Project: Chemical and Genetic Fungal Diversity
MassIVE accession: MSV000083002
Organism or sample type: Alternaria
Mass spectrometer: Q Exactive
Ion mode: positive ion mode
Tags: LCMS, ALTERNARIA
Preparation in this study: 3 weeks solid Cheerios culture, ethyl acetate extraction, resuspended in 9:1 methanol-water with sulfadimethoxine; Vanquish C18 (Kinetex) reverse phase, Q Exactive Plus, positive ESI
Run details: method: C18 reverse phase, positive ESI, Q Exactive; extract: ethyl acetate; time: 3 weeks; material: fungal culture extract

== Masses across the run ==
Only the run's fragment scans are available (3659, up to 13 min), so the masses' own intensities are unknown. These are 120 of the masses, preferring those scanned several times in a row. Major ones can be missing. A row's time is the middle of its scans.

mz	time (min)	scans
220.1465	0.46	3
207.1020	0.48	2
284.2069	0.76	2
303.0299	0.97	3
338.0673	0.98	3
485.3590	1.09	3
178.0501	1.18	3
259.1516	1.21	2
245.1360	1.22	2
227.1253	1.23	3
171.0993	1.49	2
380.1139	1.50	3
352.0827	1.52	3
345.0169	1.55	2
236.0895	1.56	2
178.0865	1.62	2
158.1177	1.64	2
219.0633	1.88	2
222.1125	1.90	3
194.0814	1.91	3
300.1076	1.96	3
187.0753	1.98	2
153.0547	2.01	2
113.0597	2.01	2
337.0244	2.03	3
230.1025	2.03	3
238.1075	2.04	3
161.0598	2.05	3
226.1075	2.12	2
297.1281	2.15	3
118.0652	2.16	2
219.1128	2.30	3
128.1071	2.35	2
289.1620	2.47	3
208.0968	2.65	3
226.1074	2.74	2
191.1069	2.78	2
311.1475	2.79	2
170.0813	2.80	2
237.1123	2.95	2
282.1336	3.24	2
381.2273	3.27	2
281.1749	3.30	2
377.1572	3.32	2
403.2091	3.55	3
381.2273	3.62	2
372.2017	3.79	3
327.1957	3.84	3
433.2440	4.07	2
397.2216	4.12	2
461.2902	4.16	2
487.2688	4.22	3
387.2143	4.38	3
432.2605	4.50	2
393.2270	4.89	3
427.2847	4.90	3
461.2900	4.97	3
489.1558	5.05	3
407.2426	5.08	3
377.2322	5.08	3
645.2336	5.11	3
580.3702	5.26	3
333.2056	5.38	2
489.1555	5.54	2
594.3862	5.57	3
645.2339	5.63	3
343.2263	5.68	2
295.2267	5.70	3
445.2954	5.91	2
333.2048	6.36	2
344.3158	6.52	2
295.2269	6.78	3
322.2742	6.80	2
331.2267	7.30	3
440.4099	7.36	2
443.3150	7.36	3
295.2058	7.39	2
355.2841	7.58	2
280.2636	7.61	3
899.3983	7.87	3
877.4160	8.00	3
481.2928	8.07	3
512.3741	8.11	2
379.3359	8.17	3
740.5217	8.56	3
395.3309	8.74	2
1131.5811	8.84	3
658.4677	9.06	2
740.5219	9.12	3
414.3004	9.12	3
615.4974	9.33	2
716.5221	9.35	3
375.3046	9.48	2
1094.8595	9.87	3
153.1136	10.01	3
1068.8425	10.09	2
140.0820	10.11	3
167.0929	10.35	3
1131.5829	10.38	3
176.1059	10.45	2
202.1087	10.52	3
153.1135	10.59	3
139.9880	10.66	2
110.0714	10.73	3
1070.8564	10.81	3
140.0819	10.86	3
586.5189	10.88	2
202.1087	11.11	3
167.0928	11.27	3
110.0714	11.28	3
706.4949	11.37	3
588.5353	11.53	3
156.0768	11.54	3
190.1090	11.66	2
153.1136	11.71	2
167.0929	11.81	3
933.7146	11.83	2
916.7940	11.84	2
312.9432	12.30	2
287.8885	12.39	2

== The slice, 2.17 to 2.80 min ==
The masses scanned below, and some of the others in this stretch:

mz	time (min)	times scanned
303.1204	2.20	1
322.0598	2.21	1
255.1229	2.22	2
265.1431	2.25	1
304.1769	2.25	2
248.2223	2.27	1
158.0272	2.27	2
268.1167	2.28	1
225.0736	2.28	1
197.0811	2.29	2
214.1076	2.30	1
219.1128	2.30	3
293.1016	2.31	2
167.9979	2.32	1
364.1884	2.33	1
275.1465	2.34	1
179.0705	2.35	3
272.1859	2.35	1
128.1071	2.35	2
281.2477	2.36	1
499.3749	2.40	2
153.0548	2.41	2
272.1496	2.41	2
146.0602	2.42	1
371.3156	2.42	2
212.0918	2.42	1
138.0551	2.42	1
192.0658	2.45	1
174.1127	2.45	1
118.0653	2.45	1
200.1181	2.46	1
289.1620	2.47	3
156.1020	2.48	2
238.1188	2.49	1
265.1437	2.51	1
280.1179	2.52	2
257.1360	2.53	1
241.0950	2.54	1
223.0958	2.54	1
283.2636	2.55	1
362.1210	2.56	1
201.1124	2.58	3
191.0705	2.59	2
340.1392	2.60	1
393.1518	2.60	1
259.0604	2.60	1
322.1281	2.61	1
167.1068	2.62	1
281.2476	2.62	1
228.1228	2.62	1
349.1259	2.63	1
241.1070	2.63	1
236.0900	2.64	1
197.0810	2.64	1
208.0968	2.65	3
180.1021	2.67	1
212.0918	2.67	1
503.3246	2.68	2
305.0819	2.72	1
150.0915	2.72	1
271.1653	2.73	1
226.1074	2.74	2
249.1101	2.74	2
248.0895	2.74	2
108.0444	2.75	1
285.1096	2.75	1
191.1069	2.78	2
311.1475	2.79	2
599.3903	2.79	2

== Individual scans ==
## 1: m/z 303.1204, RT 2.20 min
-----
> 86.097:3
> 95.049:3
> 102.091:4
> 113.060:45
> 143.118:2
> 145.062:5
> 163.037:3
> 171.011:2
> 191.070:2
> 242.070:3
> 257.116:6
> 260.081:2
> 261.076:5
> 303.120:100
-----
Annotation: C15H20NaO5+; most likely C15H20O5 as [M+Na]+. No structure assigned. Confidence 0.91.

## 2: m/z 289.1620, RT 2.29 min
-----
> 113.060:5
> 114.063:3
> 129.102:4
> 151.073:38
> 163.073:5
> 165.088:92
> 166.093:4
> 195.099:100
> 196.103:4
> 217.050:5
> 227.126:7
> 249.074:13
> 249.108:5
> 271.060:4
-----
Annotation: C10H21N6O4+; most likely C10H20N6O4 as [M+H]+. No structure assigned. Confidence 0.93.
Possible structures for C10H20N6O4 [M+H]+ (probability):
- COCN(CO)c1nc(N)nc(N(COC)COC)n1 (0.50)
- COCNc1nc(NCOC)nc(N(CO)COC)n1 (0.13)
- not listed (0.37)

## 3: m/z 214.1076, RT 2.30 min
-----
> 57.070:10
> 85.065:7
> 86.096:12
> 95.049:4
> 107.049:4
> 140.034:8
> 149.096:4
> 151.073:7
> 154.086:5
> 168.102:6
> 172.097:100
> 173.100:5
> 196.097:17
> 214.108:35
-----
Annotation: C10H16NO4+; most likely C10H15NO4 as [M+H]+. No structure assigned. Confidence 0.77.

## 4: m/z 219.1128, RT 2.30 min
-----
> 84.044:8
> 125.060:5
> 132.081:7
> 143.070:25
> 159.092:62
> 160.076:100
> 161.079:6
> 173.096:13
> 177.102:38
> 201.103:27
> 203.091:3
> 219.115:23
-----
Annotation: C12H15N2O2+; most likely C12H14N2O2 as [M+H]+. No structure assigned. Confidence 0.96. Likely class: Indoles and derivatives.
Possible structures for C12H14N2O2 [M+H]+ (probability):
- N-Acetylserotonin, CC(=O)NCCc1c[nH]c2ccc(O)cc12 (0.11)
- 3a-acetoxyl-1,2,3,3a,8,8a-hexahydropyrrolo-[2,3-b]indol, CC(=O)OC12CCNC1Nc1ccccc12 (0.03)
- not listed (0.86)

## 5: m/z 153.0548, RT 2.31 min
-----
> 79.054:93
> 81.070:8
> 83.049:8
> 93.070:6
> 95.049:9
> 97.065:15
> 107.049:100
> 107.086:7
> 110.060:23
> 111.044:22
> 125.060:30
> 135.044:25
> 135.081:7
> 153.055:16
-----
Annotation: Composition C8H9O3+; not identified further. Confidence 1.00.

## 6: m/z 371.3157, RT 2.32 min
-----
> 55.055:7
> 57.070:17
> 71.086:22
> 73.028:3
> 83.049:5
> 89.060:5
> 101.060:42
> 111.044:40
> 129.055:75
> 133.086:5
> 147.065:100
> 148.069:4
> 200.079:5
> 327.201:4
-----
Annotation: Putatively Di(2-ethylhexyl) adipate (C22H42O4, [M+H]+): CCCCC(CC)COC(=O)CCCCC(=O)OCC(CC)CCCC

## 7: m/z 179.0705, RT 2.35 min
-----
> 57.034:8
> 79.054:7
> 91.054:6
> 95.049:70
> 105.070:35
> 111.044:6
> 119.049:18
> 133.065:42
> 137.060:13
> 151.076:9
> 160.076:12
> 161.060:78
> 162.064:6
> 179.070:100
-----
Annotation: C10H11O3+; most likely C10H10O3 as [M+H]+. No structure assigned. Confidence 0.85.

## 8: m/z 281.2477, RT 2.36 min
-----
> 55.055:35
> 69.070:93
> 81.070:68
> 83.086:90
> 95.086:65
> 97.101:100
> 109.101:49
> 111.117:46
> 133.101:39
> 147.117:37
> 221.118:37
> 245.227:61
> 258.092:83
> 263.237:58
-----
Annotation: Composition C18H33O2+; not identified further. Confidence 1.00. Likely class: Fatty Acyls.

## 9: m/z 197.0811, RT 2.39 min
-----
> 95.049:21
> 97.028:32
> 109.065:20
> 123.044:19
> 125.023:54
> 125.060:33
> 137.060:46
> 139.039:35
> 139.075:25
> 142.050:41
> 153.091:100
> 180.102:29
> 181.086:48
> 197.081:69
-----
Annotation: Composition C10H13O4+; not identified further. Confidence 0.99.

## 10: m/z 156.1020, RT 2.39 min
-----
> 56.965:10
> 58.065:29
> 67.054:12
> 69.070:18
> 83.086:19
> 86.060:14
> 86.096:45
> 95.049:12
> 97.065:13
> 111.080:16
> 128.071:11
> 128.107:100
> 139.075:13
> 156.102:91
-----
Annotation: [M+H]+ of C8H13NO2. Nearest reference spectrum Bemegride, CCC1(C)CC(=O)NC(=O)C1; the fit is partial, so an isomer is as likely.

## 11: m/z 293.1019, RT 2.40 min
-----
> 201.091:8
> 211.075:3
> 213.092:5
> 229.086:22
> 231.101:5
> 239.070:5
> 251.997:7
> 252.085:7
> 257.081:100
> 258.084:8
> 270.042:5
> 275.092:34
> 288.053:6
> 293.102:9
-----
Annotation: Tentative: Altenuene (C15H16O6, [M+H]+), CC12CC(O)C(O)C=C1c1cc(OC)cc(O)c1C(=O)O2, or a close isomer.

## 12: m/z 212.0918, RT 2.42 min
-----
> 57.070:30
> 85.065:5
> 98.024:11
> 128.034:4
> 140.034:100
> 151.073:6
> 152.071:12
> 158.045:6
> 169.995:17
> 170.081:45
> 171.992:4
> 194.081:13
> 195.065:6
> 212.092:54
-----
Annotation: C10H14NO4+; most likely C10H13NO4 as [M+H]+. No structure assigned. Confidence 0.78.

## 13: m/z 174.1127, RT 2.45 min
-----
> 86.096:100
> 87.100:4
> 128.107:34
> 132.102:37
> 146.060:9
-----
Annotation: N-acetyl-l-leucine, C8H15NO3, [M+H]+, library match (level 2). SMILES CC(=O)NC(CC(C)C)C(=O)O A positional isomer or stereoisomer could give the same spectrum.

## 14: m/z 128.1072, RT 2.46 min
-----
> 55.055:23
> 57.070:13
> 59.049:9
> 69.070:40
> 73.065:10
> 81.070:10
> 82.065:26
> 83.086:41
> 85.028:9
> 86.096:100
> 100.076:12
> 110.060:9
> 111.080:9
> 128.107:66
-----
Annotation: Composition C7H14NO+; not identified further. Confidence 1.00.
Possible structures (probability):
- 3-Amino-5-methylhexanoic acid, CC(C)CC(N)CC(=O)O as [M+H-H2O]+ (0.24)
- 4-butylazetidin-2-one, CCCCC1CC(=O)N1 as [M+H]+ (0.05)
- 3-Amino-4-methylhexanoic acid, CCC(C)C(N)CC(=O)O as [M+H-H2O]+ (0.04)
- 4-(2-methylpropyl)azetidin-2-one, CC(C)CC1CC(=O)N1 as [M+H]+ (0.03)
- not listed (0.64)

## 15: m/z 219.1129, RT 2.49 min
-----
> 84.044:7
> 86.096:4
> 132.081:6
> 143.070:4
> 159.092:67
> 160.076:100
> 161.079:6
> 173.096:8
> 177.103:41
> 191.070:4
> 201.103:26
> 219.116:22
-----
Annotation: C12H15N2O2+; most likely C12H14N2O2 as [M+H]+. No structure assigned. Confidence 0.84.

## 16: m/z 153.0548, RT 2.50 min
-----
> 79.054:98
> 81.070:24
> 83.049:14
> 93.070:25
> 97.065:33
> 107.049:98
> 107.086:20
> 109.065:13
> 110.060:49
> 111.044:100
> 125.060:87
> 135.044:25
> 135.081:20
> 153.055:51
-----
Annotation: Composition C8H9O3+; not identified further. Confidence 1.00.

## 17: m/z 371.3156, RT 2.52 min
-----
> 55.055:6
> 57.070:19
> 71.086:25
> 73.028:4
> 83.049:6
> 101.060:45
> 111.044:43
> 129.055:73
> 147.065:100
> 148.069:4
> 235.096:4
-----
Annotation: [M+H]+, C22H42O4, CCCCC(CC)COC(=O)CCCCC(=O)OCC(CC)CCCC, Di(2-ethylhexyl) adipate [level 2]

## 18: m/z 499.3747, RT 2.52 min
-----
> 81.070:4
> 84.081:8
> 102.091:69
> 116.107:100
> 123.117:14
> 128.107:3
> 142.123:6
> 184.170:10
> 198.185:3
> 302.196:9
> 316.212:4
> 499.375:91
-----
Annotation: C27H51N2O6+; most likely C27H50N2O6 as [M+H]+. No structure assigned. Confidence 0.97.

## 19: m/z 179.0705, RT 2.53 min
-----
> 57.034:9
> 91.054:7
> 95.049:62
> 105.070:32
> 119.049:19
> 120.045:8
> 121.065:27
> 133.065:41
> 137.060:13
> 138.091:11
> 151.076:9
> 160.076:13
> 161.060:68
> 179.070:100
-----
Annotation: C10H11O3+; most likely C10H10O3 as [M+H]+. No structure assigned. Confidence 0.94.

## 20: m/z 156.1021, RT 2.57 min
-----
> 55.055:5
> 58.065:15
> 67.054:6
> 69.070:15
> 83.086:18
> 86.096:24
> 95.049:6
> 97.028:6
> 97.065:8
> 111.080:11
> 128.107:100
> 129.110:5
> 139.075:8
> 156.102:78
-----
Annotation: Comes out with scan 13, and the two masses fit one molecule, C8H15NO3, as [M+H]+ there and [M+H-H2O]+ here. Without that clue: C8H13NO2, [M+H]+: Bemegride or an isomer (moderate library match). C(C)C1(C)CC(=O)NC(=O)C1

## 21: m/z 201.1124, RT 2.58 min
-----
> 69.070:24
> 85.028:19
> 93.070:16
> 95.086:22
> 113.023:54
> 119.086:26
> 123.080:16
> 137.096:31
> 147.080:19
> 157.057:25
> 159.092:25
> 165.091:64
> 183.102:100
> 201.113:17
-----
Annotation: Composition C10H17O4+; not identified further. Confidence 1.00.

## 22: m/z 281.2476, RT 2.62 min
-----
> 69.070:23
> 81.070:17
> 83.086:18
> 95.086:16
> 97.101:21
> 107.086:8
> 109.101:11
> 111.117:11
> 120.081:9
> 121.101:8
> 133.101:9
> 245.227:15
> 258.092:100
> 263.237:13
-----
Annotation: Neutral losses: H2O to 263.237, 2 H2O to 245.227. Composition C18H33O2+; not identified further. Confidence 1.00.

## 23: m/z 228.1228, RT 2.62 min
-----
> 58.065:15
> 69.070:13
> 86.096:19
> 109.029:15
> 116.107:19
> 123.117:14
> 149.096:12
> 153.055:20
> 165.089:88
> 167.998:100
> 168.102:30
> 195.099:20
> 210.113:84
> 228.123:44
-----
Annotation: Neutral losses: H2O to 210.113, C2H4O2 to 168.102. C11H18NO4+; most likely C11H17NO4 as [M+H]+. No structure assigned. Confidence 0.73.

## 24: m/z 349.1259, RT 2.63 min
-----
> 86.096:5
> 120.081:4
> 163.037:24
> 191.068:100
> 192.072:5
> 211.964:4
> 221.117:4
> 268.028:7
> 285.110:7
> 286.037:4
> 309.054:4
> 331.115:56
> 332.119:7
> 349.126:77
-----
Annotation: Neutral losses: H2O to 331.115.

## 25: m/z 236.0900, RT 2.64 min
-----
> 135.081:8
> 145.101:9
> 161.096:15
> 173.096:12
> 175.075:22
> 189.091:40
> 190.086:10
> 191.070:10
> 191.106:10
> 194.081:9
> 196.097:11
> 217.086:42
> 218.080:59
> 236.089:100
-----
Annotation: Neutral losses: H2O to 218.080. Best ion formula, uncertain: C10H15NNaO4+. This ion alone may not settle the call.

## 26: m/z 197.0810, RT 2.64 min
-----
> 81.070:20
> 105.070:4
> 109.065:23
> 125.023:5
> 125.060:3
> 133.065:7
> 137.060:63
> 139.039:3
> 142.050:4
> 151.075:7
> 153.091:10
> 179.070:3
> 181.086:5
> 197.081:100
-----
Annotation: Composition C10H13O4+; not identified further. Confidence 1.00.

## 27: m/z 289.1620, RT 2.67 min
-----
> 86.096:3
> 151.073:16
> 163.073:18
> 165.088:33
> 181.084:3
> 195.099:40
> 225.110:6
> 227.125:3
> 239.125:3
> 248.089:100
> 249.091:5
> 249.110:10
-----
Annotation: Best ion formula, uncertain: C10H21N6O4+. Some main peaks are unassigned, so the spectrum may be mixed.

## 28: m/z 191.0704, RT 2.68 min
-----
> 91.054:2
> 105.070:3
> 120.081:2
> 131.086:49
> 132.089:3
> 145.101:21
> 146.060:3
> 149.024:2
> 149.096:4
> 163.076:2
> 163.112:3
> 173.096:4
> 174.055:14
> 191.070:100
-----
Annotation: Composition C11H11O3+; not identified further. This scan alone may not settle the call. Confidence 0.97.
Possible structures for C11H10O3 [M+H]+ (probability):
- 8-hydroxy-3,5-dimethylchromen-2-one, Cc1cc2c(C)ccc(O)c2oc1=O (0.06)
- 7-hydroxy-3,8-dimethylchromen-2-one, Cc1cc2ccc(O)c(C)c2oc1=O (0.06)
- not listed (0.88)

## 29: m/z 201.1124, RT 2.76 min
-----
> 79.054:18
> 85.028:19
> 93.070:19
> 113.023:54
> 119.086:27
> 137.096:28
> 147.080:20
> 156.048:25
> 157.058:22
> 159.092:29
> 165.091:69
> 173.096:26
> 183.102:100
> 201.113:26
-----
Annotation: Composition C10H17O4+; not identified further. Confidence 0.97.

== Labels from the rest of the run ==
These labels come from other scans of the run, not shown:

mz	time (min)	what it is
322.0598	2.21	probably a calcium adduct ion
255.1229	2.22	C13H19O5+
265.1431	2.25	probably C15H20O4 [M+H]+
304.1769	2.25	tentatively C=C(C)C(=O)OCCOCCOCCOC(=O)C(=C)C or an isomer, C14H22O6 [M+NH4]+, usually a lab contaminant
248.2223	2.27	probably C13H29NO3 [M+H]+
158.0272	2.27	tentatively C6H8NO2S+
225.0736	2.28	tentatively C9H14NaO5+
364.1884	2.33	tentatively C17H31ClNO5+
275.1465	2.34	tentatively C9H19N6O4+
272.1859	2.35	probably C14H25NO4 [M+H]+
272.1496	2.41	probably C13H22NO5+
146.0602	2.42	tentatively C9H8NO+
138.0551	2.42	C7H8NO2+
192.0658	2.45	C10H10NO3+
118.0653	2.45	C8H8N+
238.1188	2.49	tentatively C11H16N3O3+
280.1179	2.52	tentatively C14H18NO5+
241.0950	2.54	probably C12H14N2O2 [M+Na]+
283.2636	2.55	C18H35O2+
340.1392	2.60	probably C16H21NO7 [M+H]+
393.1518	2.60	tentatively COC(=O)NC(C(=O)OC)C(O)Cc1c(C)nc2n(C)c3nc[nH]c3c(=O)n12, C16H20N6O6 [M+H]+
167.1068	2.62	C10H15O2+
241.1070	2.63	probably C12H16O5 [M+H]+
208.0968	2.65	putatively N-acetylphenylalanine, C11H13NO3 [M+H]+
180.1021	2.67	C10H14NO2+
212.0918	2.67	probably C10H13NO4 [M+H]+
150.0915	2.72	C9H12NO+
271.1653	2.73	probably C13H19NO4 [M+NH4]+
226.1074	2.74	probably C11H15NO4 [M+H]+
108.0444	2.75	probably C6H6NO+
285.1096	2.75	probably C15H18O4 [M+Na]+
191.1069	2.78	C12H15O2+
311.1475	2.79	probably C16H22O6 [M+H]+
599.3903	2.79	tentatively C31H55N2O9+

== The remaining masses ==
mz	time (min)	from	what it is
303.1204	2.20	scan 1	probably C15H20O5 [M+Na]+
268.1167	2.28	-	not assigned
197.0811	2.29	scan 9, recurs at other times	C10H13O4+ (perhaps background, or a peak's tail)
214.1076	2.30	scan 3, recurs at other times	probably C10H15NO4 [M+H]+ (perhaps background, or a peak's tail)
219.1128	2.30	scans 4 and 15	probably C12H14N2O2 [M+H]+
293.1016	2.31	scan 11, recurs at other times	tentatively Altenuene or an isomer, C15H16O6 [M+H]+ (perhaps background, or a peak's tail)
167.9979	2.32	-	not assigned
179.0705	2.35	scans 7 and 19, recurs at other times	probably C10H10O3 [M+H]+ (perhaps background, or a peak's tail)
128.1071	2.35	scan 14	C7H14NO+
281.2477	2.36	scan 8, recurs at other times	C18H33O2+ (perhaps background, or a peak's tail)
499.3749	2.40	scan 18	probably C27H50N2O6 [M+H]+
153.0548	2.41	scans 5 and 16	C8H9O3+
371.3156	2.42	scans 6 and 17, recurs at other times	putatively Di(2-ethylhexyl) adipate, C22H42O4 [M+H]+, usually a lab contaminant (perhaps background, or a peak's tail)
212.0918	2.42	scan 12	probably C10H13NO4 [M+H]+
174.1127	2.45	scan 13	putatively N-acetyl-l-leucine or an isomer, C8H15NO3 [M+H]+
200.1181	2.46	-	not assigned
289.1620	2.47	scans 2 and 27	probably C10H20N6O4 [M+H]+
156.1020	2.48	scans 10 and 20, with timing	tentatively Bemegride or an isomer, C8H13NO2 [M+H]+, though it may just be [M+H-H2O]+ of the molecule that gives 174.1127 (putatively N-acetyl-l-leucine or an isomer)
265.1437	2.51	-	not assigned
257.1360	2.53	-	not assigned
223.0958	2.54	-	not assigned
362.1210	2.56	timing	probably [M+Na]+ of the molecule that gives 340.1392 (C16H21NO7)
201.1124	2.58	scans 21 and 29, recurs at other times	C10H17O4+ (perhaps background, or a peak's tail)
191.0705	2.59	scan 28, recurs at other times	probably C11H11O3+ (perhaps background, or a peak's tail)
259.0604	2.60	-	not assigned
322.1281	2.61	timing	probably [M+H-H2O]+ of the molecule that gives 340.1392 (C16H21NO7)
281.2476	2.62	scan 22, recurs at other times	C18H33O2+ (perhaps background, or a peak's tail)
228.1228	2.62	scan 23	probably C11H17NO4 [M+H]+
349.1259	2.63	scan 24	not assigned
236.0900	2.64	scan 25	tentatively C10H15NNaO4+
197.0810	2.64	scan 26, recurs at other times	C10H13O4+ (perhaps background, or a peak's tail)
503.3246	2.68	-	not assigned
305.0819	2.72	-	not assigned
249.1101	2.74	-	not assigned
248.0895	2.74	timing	probably [M+Na]+ of the molecule that gives 226.1074 (C11H15NO4)

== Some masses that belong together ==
- At 2.60 min, 3 masses probably come from one molecule, C16H21NO7: 340.1392 [M+H]+, 362.1210 [M+Na]+ and 322.1281 [M+H-H2O]+.
- At 2.74 min, 2 masses probably come from one molecule, C11H15NO4: 226.1074 [M+H]+ and 248.0895 [M+Na]+.